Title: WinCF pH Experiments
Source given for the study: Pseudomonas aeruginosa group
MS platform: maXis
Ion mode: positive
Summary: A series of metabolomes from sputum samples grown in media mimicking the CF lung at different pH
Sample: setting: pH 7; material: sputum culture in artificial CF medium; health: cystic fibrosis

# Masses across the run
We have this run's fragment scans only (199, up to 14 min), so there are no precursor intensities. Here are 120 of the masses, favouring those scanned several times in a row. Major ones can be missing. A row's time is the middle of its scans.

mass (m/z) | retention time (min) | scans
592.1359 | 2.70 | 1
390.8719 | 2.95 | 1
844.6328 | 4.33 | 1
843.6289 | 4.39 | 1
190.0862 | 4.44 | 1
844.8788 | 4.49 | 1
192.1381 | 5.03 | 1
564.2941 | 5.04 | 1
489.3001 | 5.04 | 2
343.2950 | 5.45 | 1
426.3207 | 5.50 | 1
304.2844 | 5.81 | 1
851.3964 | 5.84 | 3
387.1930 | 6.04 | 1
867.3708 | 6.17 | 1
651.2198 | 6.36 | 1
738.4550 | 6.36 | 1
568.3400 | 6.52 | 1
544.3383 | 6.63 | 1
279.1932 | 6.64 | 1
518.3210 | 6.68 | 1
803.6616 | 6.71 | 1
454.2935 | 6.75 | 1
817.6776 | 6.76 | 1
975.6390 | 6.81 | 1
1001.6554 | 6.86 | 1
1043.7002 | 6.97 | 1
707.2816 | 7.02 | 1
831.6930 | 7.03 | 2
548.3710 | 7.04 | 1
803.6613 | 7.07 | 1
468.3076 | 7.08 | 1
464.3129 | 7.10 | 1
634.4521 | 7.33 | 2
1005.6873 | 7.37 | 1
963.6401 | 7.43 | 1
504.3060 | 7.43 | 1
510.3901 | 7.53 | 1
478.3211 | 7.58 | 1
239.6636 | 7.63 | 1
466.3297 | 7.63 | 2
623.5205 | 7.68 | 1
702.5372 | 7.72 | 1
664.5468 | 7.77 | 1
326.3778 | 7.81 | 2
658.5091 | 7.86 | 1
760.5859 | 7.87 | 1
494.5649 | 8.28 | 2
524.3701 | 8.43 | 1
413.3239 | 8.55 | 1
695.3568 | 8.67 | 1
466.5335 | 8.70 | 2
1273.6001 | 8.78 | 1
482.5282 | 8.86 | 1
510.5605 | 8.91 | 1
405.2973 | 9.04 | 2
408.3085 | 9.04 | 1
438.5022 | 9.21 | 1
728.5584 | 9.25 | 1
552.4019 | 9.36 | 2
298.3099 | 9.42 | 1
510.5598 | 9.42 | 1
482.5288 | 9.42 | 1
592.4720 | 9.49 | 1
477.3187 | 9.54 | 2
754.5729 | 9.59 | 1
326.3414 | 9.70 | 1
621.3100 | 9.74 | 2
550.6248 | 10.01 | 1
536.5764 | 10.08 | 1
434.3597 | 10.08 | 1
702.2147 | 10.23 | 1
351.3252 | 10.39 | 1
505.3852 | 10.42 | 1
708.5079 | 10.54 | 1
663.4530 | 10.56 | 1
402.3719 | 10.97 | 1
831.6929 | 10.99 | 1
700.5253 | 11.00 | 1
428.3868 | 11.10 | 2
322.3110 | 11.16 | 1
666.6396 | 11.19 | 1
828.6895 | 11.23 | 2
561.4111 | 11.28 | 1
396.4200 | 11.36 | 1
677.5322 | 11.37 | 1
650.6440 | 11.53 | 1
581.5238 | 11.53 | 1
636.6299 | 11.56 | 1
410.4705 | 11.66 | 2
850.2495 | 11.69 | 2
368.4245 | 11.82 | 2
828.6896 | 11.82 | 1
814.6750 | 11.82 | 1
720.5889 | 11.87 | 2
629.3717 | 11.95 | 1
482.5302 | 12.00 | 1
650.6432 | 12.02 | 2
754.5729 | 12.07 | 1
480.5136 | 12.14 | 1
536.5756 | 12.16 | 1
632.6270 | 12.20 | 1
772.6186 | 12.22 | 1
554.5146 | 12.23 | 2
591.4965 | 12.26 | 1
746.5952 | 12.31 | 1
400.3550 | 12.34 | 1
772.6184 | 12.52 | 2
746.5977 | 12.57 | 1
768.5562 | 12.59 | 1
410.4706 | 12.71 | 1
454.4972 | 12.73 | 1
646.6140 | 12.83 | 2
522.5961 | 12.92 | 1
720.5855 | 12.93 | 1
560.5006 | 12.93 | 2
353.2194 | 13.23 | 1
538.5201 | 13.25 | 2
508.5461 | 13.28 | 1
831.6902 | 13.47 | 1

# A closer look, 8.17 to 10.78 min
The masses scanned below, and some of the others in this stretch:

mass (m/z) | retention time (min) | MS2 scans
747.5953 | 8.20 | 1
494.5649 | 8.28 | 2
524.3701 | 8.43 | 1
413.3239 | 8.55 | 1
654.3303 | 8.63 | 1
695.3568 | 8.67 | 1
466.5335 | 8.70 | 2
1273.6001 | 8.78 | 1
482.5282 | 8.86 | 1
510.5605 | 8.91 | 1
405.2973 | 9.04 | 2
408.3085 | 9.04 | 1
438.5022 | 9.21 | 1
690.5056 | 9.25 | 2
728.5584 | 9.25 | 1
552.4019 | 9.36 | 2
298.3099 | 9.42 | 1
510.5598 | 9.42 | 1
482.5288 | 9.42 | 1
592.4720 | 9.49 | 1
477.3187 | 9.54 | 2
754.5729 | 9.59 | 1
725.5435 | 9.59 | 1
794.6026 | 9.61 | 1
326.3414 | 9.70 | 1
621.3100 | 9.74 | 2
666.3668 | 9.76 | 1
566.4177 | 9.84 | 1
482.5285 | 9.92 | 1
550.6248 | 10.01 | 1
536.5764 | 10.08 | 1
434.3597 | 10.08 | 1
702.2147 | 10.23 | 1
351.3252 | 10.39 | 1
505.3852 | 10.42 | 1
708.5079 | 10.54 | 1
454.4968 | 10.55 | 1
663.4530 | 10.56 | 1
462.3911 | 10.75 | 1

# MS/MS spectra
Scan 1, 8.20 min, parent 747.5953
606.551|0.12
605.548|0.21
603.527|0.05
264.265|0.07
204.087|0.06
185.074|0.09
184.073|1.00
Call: Tentative composition C41H84N2O7P+. A better scan would help confirm this. Confidence 0.68.

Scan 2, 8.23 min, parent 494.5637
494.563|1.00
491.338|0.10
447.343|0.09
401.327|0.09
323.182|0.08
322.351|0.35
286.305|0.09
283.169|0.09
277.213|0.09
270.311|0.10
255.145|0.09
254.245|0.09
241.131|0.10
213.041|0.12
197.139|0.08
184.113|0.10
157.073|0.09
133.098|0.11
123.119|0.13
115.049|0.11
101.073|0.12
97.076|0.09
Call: Tentative composition C34H72N+. A better scan would help confirm this. Much of the strong signal is not assigned to this ion.

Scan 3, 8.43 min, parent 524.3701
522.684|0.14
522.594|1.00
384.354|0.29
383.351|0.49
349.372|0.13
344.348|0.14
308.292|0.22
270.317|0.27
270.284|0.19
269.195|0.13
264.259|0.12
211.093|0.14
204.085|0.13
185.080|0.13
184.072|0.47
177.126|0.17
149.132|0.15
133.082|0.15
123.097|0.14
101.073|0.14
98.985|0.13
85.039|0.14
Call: Tentative composition C26H55NO7P+.

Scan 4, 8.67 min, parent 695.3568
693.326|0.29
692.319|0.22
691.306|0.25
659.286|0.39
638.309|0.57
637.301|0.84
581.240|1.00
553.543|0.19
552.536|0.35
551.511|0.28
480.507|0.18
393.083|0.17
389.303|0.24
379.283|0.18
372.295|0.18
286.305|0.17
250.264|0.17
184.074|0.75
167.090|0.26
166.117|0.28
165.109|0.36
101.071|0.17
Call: Low-mass fragments fit 101.071 C4H9N2O+.

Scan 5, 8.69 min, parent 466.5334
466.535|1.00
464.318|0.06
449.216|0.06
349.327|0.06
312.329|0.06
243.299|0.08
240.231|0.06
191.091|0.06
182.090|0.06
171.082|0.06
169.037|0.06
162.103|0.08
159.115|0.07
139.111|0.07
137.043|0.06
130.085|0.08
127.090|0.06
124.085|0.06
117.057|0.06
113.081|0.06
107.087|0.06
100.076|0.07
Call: Tentative composition C32H68N+. A better scan would help confirm this.

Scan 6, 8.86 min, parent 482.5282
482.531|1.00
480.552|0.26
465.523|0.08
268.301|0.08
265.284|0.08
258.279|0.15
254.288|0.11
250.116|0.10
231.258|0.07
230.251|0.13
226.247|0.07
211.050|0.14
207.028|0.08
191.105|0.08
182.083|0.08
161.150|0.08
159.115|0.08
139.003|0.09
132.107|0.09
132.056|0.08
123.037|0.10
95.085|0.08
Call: Ion formula C32H68NO+; adduct and structure open. A better scan would help confirm this.

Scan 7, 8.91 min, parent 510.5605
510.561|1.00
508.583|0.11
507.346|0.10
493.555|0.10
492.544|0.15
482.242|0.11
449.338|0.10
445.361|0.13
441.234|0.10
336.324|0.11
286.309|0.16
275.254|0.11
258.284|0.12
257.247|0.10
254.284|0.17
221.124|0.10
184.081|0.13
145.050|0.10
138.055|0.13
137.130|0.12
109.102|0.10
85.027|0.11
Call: Tentative composition C34H72NO+. Much of the strong signal is not assigned to this ion.

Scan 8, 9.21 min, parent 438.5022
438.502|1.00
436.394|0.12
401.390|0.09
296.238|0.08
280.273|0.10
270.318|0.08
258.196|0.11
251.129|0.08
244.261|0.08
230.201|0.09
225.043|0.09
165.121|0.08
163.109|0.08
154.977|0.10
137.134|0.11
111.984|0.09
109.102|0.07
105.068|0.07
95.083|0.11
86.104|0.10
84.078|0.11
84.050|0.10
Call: Tentative composition C30H64N+. A better scan would help confirm this.

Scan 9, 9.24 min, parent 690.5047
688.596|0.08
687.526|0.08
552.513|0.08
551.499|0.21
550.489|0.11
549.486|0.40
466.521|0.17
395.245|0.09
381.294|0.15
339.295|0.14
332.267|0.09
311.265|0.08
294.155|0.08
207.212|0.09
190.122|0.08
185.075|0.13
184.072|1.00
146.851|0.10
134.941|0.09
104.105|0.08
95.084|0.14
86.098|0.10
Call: Ion formula C37H73NO8P+; adduct and structure open. Confidence 0.96.
Annotated peaks: m/z 549.486 C35H65O4+; m/z 207.212 C15H27+; m/z 190.122 C12H16NO+

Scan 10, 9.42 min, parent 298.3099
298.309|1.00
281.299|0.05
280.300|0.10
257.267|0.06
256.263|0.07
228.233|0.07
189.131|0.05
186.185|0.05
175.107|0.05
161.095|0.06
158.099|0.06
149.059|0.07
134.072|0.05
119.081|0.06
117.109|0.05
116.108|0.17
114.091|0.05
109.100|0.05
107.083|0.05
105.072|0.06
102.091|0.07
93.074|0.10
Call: Ion formula C19H40NO+; adduct and structure open.

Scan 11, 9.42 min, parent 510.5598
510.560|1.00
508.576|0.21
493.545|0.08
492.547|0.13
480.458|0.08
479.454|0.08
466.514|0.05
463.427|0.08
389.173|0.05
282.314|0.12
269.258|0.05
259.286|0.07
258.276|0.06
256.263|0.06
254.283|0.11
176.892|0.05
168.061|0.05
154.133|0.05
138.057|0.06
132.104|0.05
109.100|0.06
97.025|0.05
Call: Tentative composition C34H72NO+. A better scan would help confirm this.

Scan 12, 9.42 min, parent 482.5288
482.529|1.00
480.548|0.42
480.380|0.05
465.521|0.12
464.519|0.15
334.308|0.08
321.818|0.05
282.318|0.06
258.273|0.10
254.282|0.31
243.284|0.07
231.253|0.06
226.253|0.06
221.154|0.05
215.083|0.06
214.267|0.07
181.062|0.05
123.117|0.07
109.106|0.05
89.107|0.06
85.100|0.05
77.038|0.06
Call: Ion formula C32H68NO+; adduct and structure open. A better scan would help confirm this.

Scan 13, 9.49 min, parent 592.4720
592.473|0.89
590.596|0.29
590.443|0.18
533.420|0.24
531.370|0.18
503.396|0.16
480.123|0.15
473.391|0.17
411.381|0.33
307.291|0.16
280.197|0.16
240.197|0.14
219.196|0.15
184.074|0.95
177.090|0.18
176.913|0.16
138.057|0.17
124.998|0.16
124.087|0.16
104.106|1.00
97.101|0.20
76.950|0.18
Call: Probably LPC O-24:1, C32H66NO6P, as [M+H]+. Confidence 0.74.
Annotated peaks: m/z 592.473 precursor; m/z 411.381 C26H51O3+; m/z 240.197 C14H26NO2+; m/z 219.196 C12H27O3+; m/z 177.090 C11H13O2+; m/z 104.106 C5H14NO+; m/z 97.101 C7H13+

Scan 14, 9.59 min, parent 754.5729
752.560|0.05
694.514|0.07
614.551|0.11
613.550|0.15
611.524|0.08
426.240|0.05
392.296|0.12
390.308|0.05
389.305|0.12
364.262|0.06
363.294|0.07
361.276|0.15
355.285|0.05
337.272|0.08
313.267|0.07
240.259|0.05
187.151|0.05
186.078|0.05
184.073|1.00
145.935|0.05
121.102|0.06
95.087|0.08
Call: Tentative composition C43H81NO7P+. Confidence 0.63. Likely class: Glycerophospholipids.
Annotated peaks: m/z 694.514 C40H73NO6P+; m/z 614.551 C40H72NO3+; m/z 426.240 C22H37NO5P+; m/z 392.296 C27H38NO+; m/z 389.305 C25H41O3+; m/z 361.276 C26H35N+•; m/z 355.285 C21H39O4+; m/z 337.272 C21H37O3+; m/z 121.102 C9H13+

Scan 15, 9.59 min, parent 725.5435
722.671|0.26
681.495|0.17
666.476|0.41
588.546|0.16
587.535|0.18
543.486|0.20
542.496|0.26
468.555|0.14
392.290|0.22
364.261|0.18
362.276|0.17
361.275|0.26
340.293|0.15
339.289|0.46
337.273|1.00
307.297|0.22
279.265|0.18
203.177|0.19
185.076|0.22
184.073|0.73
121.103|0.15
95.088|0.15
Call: Unassigned.

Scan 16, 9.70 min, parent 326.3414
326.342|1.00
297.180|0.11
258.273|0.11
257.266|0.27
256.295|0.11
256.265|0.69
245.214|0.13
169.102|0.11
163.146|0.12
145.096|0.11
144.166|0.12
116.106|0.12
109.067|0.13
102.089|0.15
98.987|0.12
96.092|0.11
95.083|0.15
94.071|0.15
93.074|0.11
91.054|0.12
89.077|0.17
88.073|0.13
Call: Tentative composition C21H44NO+. Much of the strong signal is not assigned to this ion.

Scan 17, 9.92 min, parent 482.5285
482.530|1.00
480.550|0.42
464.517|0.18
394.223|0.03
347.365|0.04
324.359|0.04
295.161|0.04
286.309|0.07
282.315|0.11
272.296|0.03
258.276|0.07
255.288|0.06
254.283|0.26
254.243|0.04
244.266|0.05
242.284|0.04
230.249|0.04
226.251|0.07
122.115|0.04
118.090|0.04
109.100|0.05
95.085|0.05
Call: Ion C32H68NO+, likely [M+H]+ of C32H67NO; structure open. Confidence 0.82. Likely class: Organonitrogen compounds. A better scan would help confirm this.
Ranked candidates for C32H67NO [M+H]+: 0.24 N-hexadecylhexadecan-1-amine oxide, CCCCCCCCCCCCCCCC[NH+]([O-])CCCCCCCCCCCCCCCC; 0.76 other
Annotated peaks: m/z 482.530 precursor; m/z 464.517 C32H66N+; m/z 286.309 C18H40NO+; m/z 282.315 C19H40N+; m/z 272.296 C17H38NO+; m/z 254.283 C17H36N+; m/z 242.284 C16H36N+; m/z 230.249 C14H32NO+; m/z 226.251 C15H32N+; m/z 95.085 C7H11+

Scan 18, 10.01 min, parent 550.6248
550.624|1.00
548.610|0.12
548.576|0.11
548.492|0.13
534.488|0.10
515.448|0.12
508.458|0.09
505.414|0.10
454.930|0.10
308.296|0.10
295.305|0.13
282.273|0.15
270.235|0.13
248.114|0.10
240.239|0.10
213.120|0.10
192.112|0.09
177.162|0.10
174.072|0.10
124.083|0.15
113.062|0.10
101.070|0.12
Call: Tentative composition C38H80N+. A better scan would help confirm this. Much of the strong signal is not assigned to this ion.

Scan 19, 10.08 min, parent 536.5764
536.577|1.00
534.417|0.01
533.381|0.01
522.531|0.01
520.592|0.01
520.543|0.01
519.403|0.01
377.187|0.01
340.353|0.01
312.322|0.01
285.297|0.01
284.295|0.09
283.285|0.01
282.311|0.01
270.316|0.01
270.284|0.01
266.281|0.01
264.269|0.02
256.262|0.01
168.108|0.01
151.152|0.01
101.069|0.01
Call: [M+H]+ of C36H73NO; probably N-octadecyloctadecanamide, CCCCCCCCCCCCCCCCCCNC(=O)CCCCCCCCCCCCCCCCC or a near isomer. Confidence 0.70.
Annotated peaks: m/z 536.577 precursor; m/z 520.543 C35H70NO+; m/z 284.295 C18H38NO+; m/z 270.316 C18H40N+; m/z 264.269 C18H34N+; m/z 256.262 C16H34NO+

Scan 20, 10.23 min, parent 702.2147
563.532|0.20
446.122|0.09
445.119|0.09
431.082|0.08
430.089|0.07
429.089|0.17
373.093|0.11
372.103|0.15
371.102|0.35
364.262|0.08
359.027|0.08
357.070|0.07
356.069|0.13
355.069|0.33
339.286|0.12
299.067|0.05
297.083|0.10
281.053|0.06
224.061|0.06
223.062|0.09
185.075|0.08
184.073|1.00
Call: Reads as siloxane background ion. A better scan would help confirm this. Confidence 0.93.

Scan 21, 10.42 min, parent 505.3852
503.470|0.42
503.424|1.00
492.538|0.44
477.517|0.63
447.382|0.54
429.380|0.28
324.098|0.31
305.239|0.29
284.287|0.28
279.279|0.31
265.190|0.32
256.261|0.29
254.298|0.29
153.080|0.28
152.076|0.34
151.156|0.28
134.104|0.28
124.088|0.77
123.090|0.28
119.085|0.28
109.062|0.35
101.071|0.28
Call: Low-mass fragments fit 119.085 C9H11+, 101.071 C4H9N2O+.

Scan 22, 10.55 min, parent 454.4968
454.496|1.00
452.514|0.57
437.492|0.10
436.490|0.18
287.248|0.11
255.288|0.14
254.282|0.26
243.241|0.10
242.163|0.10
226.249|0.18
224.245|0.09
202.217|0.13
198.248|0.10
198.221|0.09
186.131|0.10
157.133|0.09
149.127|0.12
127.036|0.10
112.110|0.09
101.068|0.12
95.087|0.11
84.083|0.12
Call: Ion formula C30H64NO+; adduct and structure open. A better scan would help confirm this.

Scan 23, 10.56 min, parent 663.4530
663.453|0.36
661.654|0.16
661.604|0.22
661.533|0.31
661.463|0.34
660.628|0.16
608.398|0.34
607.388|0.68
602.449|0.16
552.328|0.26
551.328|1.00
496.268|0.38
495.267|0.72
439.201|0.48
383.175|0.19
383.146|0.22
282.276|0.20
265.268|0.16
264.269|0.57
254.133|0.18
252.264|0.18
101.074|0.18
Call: Tentatively Tris(2,4-di-tert-butylphenyl)phosphate, CC(C)(C)c1ccc(OP(=O)(Oc2ccc(C(C)(C)C)cc2C(C)(C)C)Oc2ccc(C(C)(C)C)cc2C(C)(C)C)c(C(C)(C)C)c1 or a related isomer (C42H63O4P, [M+H]+). Much of the strong signal is not assigned to this ion.

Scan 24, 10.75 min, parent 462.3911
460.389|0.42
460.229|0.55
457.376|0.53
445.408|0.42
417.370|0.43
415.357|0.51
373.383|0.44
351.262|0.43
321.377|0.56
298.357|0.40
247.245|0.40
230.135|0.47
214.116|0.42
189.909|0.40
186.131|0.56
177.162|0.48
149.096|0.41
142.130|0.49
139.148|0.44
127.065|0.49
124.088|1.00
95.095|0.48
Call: Tentative composition C27H53NNaO3+. Another ion of the same compound would help confirm this. Much of the strong signal is not assigned to this ion.

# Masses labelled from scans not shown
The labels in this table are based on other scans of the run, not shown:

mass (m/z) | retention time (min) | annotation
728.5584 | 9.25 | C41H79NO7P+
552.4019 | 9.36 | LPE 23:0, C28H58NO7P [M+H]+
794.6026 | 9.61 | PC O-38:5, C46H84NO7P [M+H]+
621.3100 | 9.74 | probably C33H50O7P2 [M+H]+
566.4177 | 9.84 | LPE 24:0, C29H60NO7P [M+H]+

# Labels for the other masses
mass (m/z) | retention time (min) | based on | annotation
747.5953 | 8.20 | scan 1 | tentatively C41H84N2O7P+
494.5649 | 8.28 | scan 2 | tentatively C34H72N+ (the spectrum may be mixed)
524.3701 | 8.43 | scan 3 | tentatively C26H55NO7P+
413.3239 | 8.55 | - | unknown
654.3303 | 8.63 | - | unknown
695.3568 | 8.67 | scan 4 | unknown
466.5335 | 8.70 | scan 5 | tentatively C32H68N+
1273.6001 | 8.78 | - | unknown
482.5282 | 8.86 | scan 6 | probably C32H68NO+
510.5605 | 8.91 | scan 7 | tentatively C34H72NO+ (the spectrum may be mixed)
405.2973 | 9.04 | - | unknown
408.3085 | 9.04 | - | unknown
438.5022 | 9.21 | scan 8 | tentatively C30H64N+
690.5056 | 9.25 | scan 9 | C37H73NO8P+
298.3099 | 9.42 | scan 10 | probably C19H40NO+
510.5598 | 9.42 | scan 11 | tentatively C34H72NO+
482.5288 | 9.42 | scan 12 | probably C32H68NO+
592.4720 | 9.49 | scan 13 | likely LPC O-24:1, C32H66NO6P [M+H]+
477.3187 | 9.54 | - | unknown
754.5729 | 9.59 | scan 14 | tentatively C43H81NO7P+
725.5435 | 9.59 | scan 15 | unknown
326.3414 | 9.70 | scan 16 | tentatively C21H44NO+ (the spectrum may be mixed)
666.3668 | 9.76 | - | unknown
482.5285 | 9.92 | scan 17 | probably C32H67NO [M+H]+
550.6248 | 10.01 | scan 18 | tentatively C38H80N+ (the spectrum may be mixed)
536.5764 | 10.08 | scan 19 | likely N-octadecyloctadecanamide or an isomer, C36H73NO [M+H]+, usually a lab contaminant
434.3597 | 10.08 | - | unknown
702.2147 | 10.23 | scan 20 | probably a siloxane background ion
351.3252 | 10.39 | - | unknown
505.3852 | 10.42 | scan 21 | unknown
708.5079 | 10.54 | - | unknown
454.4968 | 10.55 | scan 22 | probably C30H64NO+
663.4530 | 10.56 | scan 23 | tentatively Tris(2,4-di-tert-butylphenyl)phosphate or an isomer, C42H63O4P [M+H]+ (the spectrum may be mixed), usually a lab contaminant
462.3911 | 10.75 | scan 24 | tentatively C27H53NNaO3+ (the spectrum may be mixed)